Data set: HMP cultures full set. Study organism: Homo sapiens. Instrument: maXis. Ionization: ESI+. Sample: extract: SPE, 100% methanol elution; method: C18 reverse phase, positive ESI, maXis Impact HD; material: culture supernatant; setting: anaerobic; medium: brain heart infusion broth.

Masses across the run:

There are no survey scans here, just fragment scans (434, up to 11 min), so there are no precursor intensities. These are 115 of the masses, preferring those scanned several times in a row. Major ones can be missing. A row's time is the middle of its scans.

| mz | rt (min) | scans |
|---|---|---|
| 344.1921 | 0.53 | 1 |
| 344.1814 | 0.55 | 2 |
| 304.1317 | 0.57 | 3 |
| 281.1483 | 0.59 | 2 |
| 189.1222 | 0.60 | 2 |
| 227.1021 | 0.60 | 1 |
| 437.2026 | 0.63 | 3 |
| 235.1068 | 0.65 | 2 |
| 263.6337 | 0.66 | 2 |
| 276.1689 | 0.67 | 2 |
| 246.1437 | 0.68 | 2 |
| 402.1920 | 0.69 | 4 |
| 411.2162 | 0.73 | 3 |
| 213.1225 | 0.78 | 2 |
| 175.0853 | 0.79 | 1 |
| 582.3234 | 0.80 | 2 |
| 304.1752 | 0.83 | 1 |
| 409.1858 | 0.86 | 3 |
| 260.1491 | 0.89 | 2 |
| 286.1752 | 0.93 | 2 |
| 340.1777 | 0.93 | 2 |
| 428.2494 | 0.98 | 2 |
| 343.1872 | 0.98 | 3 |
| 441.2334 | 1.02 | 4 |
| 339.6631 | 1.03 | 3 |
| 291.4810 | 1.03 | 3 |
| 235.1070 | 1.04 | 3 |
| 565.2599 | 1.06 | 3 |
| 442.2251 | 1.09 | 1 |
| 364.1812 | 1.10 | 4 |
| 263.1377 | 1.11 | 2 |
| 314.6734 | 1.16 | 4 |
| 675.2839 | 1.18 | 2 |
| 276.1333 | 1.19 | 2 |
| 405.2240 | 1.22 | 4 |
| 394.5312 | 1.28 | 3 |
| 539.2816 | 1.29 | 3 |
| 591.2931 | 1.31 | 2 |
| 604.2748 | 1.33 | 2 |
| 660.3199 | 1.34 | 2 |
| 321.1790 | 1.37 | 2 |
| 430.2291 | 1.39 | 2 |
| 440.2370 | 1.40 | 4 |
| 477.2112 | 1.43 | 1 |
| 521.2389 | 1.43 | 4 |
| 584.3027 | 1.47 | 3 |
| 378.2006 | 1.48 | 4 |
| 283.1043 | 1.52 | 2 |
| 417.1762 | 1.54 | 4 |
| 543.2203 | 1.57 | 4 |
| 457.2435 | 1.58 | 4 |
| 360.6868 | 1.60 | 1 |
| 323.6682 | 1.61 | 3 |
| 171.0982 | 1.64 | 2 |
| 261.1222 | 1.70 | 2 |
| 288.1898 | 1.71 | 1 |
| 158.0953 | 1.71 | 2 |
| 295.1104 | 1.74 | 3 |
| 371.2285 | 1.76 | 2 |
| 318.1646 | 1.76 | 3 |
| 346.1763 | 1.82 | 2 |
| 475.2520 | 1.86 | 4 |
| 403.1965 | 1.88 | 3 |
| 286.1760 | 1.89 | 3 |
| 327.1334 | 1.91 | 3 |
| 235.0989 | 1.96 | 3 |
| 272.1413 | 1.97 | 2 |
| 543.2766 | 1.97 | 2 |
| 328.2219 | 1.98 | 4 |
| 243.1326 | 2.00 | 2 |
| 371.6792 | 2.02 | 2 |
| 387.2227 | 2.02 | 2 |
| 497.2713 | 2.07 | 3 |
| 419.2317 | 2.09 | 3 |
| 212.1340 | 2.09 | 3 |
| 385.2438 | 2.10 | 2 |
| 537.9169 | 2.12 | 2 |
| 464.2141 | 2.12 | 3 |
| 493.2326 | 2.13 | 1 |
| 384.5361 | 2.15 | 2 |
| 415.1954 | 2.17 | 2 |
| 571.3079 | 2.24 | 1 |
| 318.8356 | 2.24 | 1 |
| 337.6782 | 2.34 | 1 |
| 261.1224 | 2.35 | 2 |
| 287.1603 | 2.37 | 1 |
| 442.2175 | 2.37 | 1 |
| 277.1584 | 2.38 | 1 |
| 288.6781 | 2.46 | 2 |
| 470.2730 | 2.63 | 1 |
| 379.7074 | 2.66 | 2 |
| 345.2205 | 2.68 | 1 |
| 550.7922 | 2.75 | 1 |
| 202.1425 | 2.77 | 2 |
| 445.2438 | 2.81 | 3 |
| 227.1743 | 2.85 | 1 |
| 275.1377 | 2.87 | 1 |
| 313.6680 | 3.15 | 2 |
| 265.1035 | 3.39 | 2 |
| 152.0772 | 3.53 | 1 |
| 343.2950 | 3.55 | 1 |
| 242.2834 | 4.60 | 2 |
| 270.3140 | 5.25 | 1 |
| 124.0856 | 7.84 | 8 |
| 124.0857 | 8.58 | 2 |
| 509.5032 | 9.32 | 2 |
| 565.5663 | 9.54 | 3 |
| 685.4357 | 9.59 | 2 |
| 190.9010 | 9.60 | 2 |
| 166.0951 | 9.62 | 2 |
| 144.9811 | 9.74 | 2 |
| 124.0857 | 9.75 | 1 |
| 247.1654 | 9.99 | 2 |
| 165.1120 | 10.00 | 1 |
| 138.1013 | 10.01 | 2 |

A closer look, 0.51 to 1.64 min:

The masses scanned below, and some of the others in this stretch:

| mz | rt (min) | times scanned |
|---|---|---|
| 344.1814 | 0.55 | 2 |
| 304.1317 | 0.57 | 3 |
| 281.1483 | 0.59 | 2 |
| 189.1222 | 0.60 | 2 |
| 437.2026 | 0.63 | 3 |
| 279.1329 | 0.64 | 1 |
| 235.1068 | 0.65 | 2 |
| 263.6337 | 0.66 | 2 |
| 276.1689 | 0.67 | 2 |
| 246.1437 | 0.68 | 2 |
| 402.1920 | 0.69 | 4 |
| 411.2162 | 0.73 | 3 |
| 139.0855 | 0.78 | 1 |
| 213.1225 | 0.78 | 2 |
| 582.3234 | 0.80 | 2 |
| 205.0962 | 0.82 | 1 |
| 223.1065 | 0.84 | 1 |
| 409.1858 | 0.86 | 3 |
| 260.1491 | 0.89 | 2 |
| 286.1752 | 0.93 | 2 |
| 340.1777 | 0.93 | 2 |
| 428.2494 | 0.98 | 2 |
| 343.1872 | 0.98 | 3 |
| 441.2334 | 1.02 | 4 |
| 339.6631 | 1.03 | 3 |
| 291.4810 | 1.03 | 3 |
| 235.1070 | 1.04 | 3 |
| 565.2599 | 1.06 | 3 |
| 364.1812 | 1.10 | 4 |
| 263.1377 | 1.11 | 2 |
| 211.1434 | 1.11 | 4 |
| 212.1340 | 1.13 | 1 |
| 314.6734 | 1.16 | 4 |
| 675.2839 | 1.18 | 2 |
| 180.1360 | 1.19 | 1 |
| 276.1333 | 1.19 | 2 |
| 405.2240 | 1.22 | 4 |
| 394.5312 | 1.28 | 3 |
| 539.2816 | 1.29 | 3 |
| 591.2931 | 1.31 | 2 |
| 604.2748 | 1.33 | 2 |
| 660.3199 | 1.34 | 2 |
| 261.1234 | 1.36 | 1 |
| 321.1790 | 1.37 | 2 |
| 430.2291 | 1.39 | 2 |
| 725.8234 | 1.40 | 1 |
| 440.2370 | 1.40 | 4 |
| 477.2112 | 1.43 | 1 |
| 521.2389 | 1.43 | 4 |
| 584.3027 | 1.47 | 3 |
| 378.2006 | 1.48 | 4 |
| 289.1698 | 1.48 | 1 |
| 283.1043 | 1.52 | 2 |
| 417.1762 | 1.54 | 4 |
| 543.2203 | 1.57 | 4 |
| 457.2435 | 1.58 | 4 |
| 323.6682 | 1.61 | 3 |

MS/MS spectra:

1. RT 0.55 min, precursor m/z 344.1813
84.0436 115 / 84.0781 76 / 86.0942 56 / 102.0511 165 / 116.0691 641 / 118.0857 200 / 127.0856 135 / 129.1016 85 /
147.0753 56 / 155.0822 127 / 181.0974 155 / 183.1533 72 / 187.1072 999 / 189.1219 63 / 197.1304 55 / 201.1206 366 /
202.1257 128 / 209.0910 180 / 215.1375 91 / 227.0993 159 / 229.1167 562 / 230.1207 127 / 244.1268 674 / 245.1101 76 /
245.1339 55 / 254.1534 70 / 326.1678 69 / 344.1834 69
Likely formula C15H25N3O6 ([M+H]+, ion C15H26N3O6+). Confidence 0.92.
Annotated peaks: 84.0436 = C4H6NO+; 116.0691 = C5H10NO2+; 118.0857 = C5H12NO2+; 127.0856 = C6H11N2O+; 129.1016 = C6H13N2O+; 147.0753 = C5H11N2O3+; 155.0822 = C7H11N2O2+; 181.0974 = C9H13N2O2+; 187.1072 = C8H15N2O3+; 189.1219 = C8H17N2O3+; 209.0910 = C10H13N2O3+; 215.1375 = C10H19N2O3+; 229.1167 = C10H17N2O4+; 244.1268 = C10H18N3O4+; 326.1678 = C15H24N3O5+ loss of H2O; 344.1834 = C15H26N3O6+ precursor

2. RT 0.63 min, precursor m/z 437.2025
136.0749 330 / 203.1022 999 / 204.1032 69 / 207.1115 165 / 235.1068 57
Likely formula C20H28N4O7 ([M+H]+, ion C20H29N4O7+). Confidence 0.95.
Candidates for C20H28N4O7 [M+H]+, with the chance of each: CC(N)C(=O)NC(Cc1ccc(O)cc1)C(=O)N1CCCC1C(=O)NC(CO)C(=O)O (in silico): 0.21; other: 0.79
Annotated peaks: 136.0749 = C8H10NO+; 203.1022 = C8H15N2O4+; 207.1115 = C11H15N2O2+; 235.1068 = C12H15N2O3+

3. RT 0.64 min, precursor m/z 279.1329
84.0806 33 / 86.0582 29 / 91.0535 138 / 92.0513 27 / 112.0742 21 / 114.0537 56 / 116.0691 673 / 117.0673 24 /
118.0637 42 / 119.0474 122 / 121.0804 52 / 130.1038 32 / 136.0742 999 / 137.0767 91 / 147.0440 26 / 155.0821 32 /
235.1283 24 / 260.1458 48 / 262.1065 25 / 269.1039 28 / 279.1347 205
Tentative: tyrosyl-proline (C14H18N2O4, [M+H]+), NC(Cc1ccc(O)cc1)C(=O)N1CCCC1C(=O)O, or a close isomer.
Annotated peaks: 84.0806 = C5H10N+; 91.0535 = C7H7+; 114.0537 = C5H8NO2+; 116.0691 = C5H10NO2+; 136.0742 = C8H10NO+; 147.0440 = C9H7O2+; 262.1065 = C14H16NO4+ loss of NH3; 279.1347 = C14H19N2O4+ precursor

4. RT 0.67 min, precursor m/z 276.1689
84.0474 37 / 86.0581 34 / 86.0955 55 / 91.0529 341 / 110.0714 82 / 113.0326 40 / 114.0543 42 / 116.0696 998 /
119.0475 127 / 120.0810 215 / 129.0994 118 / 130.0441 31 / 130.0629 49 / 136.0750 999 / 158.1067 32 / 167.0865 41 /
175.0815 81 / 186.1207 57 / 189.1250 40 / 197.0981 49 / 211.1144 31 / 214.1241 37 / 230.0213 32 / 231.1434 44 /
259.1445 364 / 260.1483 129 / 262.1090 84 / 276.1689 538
Ion formula C15H22N3O2+; adduct and structure open. Confidence 0.99.
Candidates for C15H21N3O2 [M+H]+, with the chance of each: 3-(4-aminobutyl)-6-benzylpiperazine-2,5-dione, NCCCCC1NC(=O)C(Cc2ccccc2)NC1=O: 0.22; CC(C)C1(C)N=C(C(N)Cc2ccc(O)cc2)NC1=O: 0.06; other: 0.72
Annotated peaks: 86.0955 = C5H12N+; 91.0529 = C7H7+; 110.0714 = C5H8N3+; 114.0543 = C5H8NO2+; 116.0696 = C5H10NO2+; 119.0475 = C6H5N3+•; 120.0810 = C8H10N+; 136.0750 = C8H10NO+; 259.1445 = C15H19N2O2+ loss of NH3; 276.1689 = C15H22N3O2+ precursor

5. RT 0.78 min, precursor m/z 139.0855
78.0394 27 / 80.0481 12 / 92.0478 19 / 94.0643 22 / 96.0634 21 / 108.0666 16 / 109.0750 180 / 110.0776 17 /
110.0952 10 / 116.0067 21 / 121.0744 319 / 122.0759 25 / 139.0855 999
Likely formula C7H10N2O ([M+H]+, ion C7H11N2O+). Confidence 0.93.
Candidates for C7H10N2O [M+H]+, with the chance of each: 2-(3-methylpyrazin-2-yl)ethanol, Cc1nccnc1CCO: 0.30; 2-(6-methylpyrazin-2-yl)ethanol, Cc1cncc(CCO)n1: 0.21; 2-(5-methylpyrazin-2-yl)ethanol, Cc1cnc(CCO)cn1: 0.05; 3-(2-methyl-1H-imidazol-5-yl)prop-2-en-1-ol, Cc1ncc(C=CCO)[nH]1: 0.03; other: 0.41
Annotated peaks: 94.0643 = C6H8N+ loss of CH3NO; 109.0750 = C6H9N2+ loss of CH2O; 121.0744 = C7H9N2+ loss of H2O; 139.0855 = C7H11N2O+ precursor

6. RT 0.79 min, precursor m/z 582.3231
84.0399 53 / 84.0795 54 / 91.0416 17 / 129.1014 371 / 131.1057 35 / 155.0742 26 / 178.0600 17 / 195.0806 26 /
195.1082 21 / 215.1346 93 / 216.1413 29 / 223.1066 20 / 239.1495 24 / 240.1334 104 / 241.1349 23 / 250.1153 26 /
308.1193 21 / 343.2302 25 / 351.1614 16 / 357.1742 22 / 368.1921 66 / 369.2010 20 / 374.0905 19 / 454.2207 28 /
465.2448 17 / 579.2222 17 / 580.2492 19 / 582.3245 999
Likely formula C26H43N7O8 ([M+H]+, ion C26H44N7O8+). Confidence 0.93.
Annotated peaks: 84.0795 = C5H10N+; 129.1014 = C6H13N2O+; 178.0600 = C8H8N3O2+; 195.0806 = C14H11O+; 195.1082 = C5H15N4O4+; 223.1066 = C11H15N2O3+; 240.1334 = C11H18N3O3+; 343.2302 = C11H31N6O6+; 351.1614 = C11H23N6O7+; 368.1921 = C16H26N5O5+; 369.2010 = C18H29N2O6+; 582.3245 = C26H44N7O8+ precursor

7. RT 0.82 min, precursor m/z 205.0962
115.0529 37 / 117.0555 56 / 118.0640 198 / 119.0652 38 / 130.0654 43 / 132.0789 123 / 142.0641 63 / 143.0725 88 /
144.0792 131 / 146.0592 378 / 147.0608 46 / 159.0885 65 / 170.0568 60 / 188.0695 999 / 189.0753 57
[M+H]+, C11H12N2O2, NC(Cc1c[nH]c2ccccc12)C(=O)O, Tryptophan [level 2] The isomer O=C(O)CNCc1c[nH]c2ccccc12 fits about as well.
Annotated peaks: 115.0529 = C9H7+ loss of C2H6N2O2; 118.0640 = C8H8N+ loss of C3H5NO2; 130.0654 = C9H8N+ loss of C2H5NO2; 142.0641 = C10H8N+ loss of CH5NO2; 144.0792 = C10H10N+ loss of CH3NO2; 146.0592 = C9H8NO+ loss of C2H5NO; 188.0695 = C11H10NO2+ loss of NH3

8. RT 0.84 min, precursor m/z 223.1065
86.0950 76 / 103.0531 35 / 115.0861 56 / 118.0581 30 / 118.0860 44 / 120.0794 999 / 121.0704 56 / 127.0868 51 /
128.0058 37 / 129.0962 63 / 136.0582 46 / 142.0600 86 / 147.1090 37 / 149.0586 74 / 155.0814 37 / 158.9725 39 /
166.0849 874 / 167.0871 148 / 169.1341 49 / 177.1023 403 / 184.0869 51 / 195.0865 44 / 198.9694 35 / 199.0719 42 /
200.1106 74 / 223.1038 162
Level 3: C11H14N2O3 | [M+H]+ | Glycyl-L-phenylalanine or isomer | NCC(=O)NC(Cc1ccccc1)C(=O)O.
Annotated peaks: 103.0531 = C8H7+; 120.0794 = C8H10N+; 149.0586 = C9H9O2+ loss of C2H6N2O; 166.0849 = C9H12NO2+ loss of C2H3NO; 177.1023 = C10H13N2O+ loss of CH2O2

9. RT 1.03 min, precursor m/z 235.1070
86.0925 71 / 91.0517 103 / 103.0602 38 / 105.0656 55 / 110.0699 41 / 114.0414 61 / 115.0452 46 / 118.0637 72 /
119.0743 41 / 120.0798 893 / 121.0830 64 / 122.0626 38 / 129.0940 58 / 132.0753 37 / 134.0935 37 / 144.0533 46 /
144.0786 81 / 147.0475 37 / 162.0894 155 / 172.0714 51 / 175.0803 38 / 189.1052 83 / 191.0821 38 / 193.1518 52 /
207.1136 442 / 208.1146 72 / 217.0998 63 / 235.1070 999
Tentatively CYCLO(-PHE-SER), O=C1NC(Cc2ccccc2)C(=O)NC1CO or a related isomer (C12H14N2O3, [M+H]+). A better scan would help confirm this. Confidence 0.69.
Annotated peaks: 105.0656 = C3H9N2O2+; 118.0637 = C8H8N+; 120.0798 = C8H10N+; 191.0821 = C10H11N2O2+ loss of C2H4O; 207.1136 = C11H15N2O2+ loss of CO; 235.1070 = C12H15N2O3+ precursor

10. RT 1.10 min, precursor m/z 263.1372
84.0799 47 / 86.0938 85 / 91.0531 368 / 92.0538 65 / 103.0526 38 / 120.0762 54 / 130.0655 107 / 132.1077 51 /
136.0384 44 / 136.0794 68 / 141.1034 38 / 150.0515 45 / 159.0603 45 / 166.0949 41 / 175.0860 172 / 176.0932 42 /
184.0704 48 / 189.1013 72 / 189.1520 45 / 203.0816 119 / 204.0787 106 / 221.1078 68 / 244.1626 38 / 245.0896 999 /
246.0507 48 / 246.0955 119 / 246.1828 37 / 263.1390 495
Ion formula probably C14H19N2O3+. A better scan would help confirm this.

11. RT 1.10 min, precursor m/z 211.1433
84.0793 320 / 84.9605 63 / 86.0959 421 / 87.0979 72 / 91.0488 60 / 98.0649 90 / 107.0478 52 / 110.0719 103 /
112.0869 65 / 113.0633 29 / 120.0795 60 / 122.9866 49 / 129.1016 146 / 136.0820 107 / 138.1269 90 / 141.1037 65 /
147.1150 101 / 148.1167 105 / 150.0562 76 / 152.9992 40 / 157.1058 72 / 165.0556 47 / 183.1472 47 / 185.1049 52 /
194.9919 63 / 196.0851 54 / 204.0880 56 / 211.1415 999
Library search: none. Tentative formulas, best first: C11H19N2O2+, score 0.23. Neutral losses: CO to 183.1472, C3H9NO2 to 120.0795. Low-mass fragments fit 138.1269 C9H16N+, 86.0959 C5H12N+, 84.0793 C5H10N+. Commonly read as 86.0959 (leucine or isoleucine immonium), 84.0793 (lysine or pipecolate immonium), though other structures fit.

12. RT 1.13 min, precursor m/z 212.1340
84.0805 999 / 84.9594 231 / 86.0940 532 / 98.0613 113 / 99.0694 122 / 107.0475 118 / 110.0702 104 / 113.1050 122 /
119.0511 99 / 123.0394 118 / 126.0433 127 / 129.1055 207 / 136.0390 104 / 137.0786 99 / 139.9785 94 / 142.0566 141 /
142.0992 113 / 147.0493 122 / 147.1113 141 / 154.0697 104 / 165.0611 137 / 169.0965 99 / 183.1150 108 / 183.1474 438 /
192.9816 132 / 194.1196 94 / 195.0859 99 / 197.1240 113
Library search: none. No confident formula. Low-mass fragments fit 147.1113 C6H15N2O2+.

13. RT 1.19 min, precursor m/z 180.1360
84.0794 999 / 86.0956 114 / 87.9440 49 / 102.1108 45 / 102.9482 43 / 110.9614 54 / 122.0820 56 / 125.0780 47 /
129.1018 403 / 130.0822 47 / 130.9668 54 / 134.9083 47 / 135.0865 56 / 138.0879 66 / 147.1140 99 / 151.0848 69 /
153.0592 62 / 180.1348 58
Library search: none. No confident formula. Low-mass fragments fit 86.0956 C5H12N+, 84.0794 C5H10N+. Commonly read as 84.0794 (lysine or pipecolate immonium), though other structures fit.

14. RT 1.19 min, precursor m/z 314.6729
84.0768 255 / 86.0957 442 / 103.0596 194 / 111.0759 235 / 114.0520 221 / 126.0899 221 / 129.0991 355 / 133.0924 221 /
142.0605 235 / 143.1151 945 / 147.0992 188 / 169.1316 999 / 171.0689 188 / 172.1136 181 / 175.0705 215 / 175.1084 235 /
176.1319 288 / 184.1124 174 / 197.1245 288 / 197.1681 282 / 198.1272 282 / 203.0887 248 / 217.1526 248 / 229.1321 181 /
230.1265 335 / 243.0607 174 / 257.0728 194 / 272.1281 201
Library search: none. No confident formula. Low-mass fragments fit 86.0957 C5H12N+. Commonly read as 86.0957 (leucine or isoleucine immonium), though other structures fit.

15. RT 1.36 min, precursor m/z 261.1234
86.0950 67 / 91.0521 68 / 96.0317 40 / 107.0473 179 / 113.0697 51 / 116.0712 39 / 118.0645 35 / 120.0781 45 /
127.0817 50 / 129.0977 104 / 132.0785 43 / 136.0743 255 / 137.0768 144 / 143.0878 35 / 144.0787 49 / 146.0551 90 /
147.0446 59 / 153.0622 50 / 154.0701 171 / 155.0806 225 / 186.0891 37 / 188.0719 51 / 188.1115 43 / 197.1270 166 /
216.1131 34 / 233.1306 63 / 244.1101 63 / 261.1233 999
Ion formula C14H17N2O3+; adduct and structure open. A better scan would help confirm this.

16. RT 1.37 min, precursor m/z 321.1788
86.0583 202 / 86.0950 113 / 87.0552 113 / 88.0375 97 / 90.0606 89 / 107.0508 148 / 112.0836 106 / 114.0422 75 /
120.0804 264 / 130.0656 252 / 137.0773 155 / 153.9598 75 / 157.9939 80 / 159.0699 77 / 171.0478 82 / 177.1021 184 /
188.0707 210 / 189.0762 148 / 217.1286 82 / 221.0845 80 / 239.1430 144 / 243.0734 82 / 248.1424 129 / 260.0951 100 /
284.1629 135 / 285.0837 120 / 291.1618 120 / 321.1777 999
Ion formula probably C15H26N2NaO4+. Another ion of the same compound would help confirm this.

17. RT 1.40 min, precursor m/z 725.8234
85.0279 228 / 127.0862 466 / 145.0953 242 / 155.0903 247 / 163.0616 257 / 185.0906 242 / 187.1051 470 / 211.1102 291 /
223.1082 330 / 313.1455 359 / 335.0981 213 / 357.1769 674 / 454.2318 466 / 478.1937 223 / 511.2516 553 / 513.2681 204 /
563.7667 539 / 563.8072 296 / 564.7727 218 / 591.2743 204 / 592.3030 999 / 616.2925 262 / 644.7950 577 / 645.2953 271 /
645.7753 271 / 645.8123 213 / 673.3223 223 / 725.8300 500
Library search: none. No confident formula. Neutral losses: C6H10O5 to 563.7667. Low-mass fragments fit 85.0279 C4H5O2+.

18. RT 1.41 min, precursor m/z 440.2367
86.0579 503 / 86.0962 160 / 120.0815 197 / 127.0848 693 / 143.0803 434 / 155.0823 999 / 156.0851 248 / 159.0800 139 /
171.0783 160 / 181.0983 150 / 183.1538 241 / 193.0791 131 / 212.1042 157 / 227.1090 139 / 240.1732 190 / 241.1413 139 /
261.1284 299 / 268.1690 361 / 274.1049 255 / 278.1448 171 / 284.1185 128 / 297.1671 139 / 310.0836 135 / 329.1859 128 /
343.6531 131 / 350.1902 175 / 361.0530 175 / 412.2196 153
Ion formula probably C25H34N3O2S+. A better scan would help confirm this.

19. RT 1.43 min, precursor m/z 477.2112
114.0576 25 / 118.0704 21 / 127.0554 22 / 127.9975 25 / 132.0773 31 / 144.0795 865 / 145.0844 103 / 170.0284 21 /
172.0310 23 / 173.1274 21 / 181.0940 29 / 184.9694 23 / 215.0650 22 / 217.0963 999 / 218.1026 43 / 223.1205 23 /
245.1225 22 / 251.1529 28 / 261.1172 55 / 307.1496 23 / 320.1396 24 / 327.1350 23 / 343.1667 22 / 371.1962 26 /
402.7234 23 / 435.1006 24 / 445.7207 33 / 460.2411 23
Ion formula probably C26H29N4O5+. Confidence 0.67.
Annotated peaks: 144.0795 = C10H10N+; 217.0963 = C12H13N2O2+; 261.1172 = C9H17N4O5+

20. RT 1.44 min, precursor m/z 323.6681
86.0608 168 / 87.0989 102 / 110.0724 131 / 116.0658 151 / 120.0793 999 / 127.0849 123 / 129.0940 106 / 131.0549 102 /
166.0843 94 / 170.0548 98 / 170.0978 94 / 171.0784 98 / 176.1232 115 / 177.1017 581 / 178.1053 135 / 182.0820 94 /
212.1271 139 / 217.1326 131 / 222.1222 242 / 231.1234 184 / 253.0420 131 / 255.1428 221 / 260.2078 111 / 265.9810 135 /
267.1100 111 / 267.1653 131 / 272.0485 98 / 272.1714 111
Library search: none. No confident formula. Low-mass fragments fit 86.0608 C4H8NO+.

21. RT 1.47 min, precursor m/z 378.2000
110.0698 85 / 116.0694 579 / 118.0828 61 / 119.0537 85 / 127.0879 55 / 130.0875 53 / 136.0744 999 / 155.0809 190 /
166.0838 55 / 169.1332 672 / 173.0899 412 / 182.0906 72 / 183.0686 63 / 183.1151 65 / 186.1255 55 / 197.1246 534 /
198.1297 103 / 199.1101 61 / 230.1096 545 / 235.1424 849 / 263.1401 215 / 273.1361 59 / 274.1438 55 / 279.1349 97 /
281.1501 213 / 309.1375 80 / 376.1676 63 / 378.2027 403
Tentatively Tyr-Val-Pro, CC(C)C(NC(=O)C(N)Cc1ccc(O)cc1)C(=O)N1CCCC1C(=O)O or a related isomer (C19H27N3O5, [M+H]+). Confidence 0.63.
Annotated peaks: 110.0698 = C5H8N3+; 116.0694 = C5H10NO2+; 136.0744 = C8H10NO+; 155.0809 = C7H11N2O2+; 169.1332 = C9H17N2O+; 182.0906 = C8H12N3O2+; 183.1151 = C14H15+; 199.1101 = C14H15O+; 230.1096 = C18H14+•; 235.1424 = C13H19N2O2+; 274.1438 = C16H20NO3+; 279.1349 = C14H19N2O4+ loss of C5H9NO; 281.1501 = C14H21N2O4+ loss of C5H7NO; 378.2027 = C19H28N3O5+ precursor

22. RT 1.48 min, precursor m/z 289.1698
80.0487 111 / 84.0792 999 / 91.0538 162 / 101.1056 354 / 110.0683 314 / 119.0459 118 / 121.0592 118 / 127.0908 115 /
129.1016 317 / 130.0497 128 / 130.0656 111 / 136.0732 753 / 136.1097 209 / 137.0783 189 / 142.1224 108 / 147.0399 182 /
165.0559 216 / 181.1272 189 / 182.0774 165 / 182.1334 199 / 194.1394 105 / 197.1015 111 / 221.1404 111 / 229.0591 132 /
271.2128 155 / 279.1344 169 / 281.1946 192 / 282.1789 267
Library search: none. No confident formula. Low-mass fragments fit 130.0656 C9H8N+, 91.0538 C7H7+. Commonly read as 91.0538 (benzyl or tropylium), though other structures fit.

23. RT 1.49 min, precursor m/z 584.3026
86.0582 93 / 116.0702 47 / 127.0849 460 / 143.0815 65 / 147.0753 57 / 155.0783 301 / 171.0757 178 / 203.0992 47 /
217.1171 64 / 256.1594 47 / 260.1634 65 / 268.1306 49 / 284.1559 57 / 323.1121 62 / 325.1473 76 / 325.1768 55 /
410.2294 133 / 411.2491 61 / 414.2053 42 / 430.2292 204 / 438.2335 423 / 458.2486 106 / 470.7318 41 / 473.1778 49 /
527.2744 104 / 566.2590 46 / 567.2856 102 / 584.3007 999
Likely formula C25H41N7O9 ([M+H]+, ion C25H42N7O9+). A better scan would help confirm this. Confidence 0.75.
Annotated peaks: 116.0702 = C5H10NO2+; 143.0815 = C6H11N2O2+; 147.0753 = C5H11N2O3+; 171.0757 = C7H11N2O3+; 217.1171 = C9H17N2O4+; 256.1594 = C7H22N5O5+; 260.1634 = C16H22NO2+; 284.1559 = C8H22N5O6+; 323.1121 = C16H19O7+; 410.2294 = C20H32N3O6+; 438.2335 = C20H32N5O6+; 584.3007 = C25H42N7O9+ precursor

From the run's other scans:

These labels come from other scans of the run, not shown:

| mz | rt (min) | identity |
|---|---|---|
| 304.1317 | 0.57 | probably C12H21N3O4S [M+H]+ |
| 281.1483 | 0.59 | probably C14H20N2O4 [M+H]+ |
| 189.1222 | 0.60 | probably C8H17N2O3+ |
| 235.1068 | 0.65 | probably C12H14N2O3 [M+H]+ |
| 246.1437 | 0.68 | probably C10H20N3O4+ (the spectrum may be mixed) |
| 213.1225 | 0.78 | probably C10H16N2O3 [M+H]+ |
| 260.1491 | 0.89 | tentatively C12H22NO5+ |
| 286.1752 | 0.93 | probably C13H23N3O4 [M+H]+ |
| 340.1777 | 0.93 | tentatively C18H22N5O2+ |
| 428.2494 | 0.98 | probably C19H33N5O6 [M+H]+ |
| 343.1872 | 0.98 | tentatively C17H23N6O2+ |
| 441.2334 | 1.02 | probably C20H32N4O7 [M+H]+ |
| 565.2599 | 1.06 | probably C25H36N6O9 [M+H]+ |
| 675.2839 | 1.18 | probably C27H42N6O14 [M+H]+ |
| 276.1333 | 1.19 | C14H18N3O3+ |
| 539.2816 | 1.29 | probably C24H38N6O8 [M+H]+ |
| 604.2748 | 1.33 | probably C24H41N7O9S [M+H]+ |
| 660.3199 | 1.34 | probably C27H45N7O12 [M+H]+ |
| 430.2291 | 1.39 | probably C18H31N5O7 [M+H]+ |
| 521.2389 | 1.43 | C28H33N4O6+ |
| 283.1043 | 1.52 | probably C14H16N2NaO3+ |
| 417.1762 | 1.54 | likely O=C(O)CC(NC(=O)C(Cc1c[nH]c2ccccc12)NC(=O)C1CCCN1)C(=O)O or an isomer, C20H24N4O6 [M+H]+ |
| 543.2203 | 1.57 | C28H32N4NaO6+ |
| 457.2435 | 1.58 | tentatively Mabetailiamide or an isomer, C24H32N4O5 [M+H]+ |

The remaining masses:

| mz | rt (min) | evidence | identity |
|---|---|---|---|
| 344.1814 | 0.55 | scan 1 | probably C15H25N3O6 [M+H]+ |
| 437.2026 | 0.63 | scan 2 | probably C20H28N4O7 [M+H]+ |
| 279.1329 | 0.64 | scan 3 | tentatively tyrosyl-proline or an isomer, C14H18N2O4 [M+H]+ |
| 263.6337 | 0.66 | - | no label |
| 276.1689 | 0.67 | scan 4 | C15H22N3O2+ |
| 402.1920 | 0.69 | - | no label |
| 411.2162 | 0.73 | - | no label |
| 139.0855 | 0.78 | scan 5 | probably C7H10N2O [M+H]+ |
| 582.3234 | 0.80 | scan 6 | probably C26H43N7O8 [M+H]+ |
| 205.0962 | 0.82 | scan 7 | putatively Tryptophan or an isomer, C11H12N2O2 [M+H]+ |
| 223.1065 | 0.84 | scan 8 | tentatively Glycyl-L-phenylalanine or an isomer, C11H14N2O3 [M+H]+ |
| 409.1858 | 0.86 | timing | probably [2M+H]+ of the molecule that gives 205.0962 (putatively Tryptophan or an isomer) |
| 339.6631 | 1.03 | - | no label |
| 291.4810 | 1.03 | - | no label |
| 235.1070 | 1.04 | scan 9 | tentatively CYCLO(-PHE-SER) or an isomer, C12H14N2O3 [M+H]+ |
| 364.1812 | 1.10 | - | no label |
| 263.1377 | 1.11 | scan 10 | tentatively C14H19N2O3+ |
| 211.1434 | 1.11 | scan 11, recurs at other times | no label (perhaps background, or a peak's tail) |
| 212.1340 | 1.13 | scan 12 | no label |
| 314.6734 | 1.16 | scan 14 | no label |
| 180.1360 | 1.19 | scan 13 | no label |
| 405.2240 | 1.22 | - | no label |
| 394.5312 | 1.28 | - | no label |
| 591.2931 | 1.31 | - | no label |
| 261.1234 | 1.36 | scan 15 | probably C14H17N2O3+ |
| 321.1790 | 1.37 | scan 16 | tentatively C15H26N2NaO4+ |
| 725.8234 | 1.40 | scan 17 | no label |
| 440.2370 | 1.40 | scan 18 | tentatively C25H34N3O2S+ |
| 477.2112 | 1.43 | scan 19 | tentatively C26H29N4O5+ |
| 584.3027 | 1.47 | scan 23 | probably C25H41N7O9 [M+H]+ |
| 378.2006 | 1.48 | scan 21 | tentatively Tyr-Val-Pro or an isomer, C19H27N3O5 [M+H]+ |
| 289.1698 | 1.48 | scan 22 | no label |
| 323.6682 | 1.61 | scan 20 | no label |

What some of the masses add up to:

- At 0.82 min, 2 masses probably come from one molecule, putatively Tryptophan or an isomer (C11H12N2O2): 205.0962 [M+H]+ and 409.1858 [2M+H]+.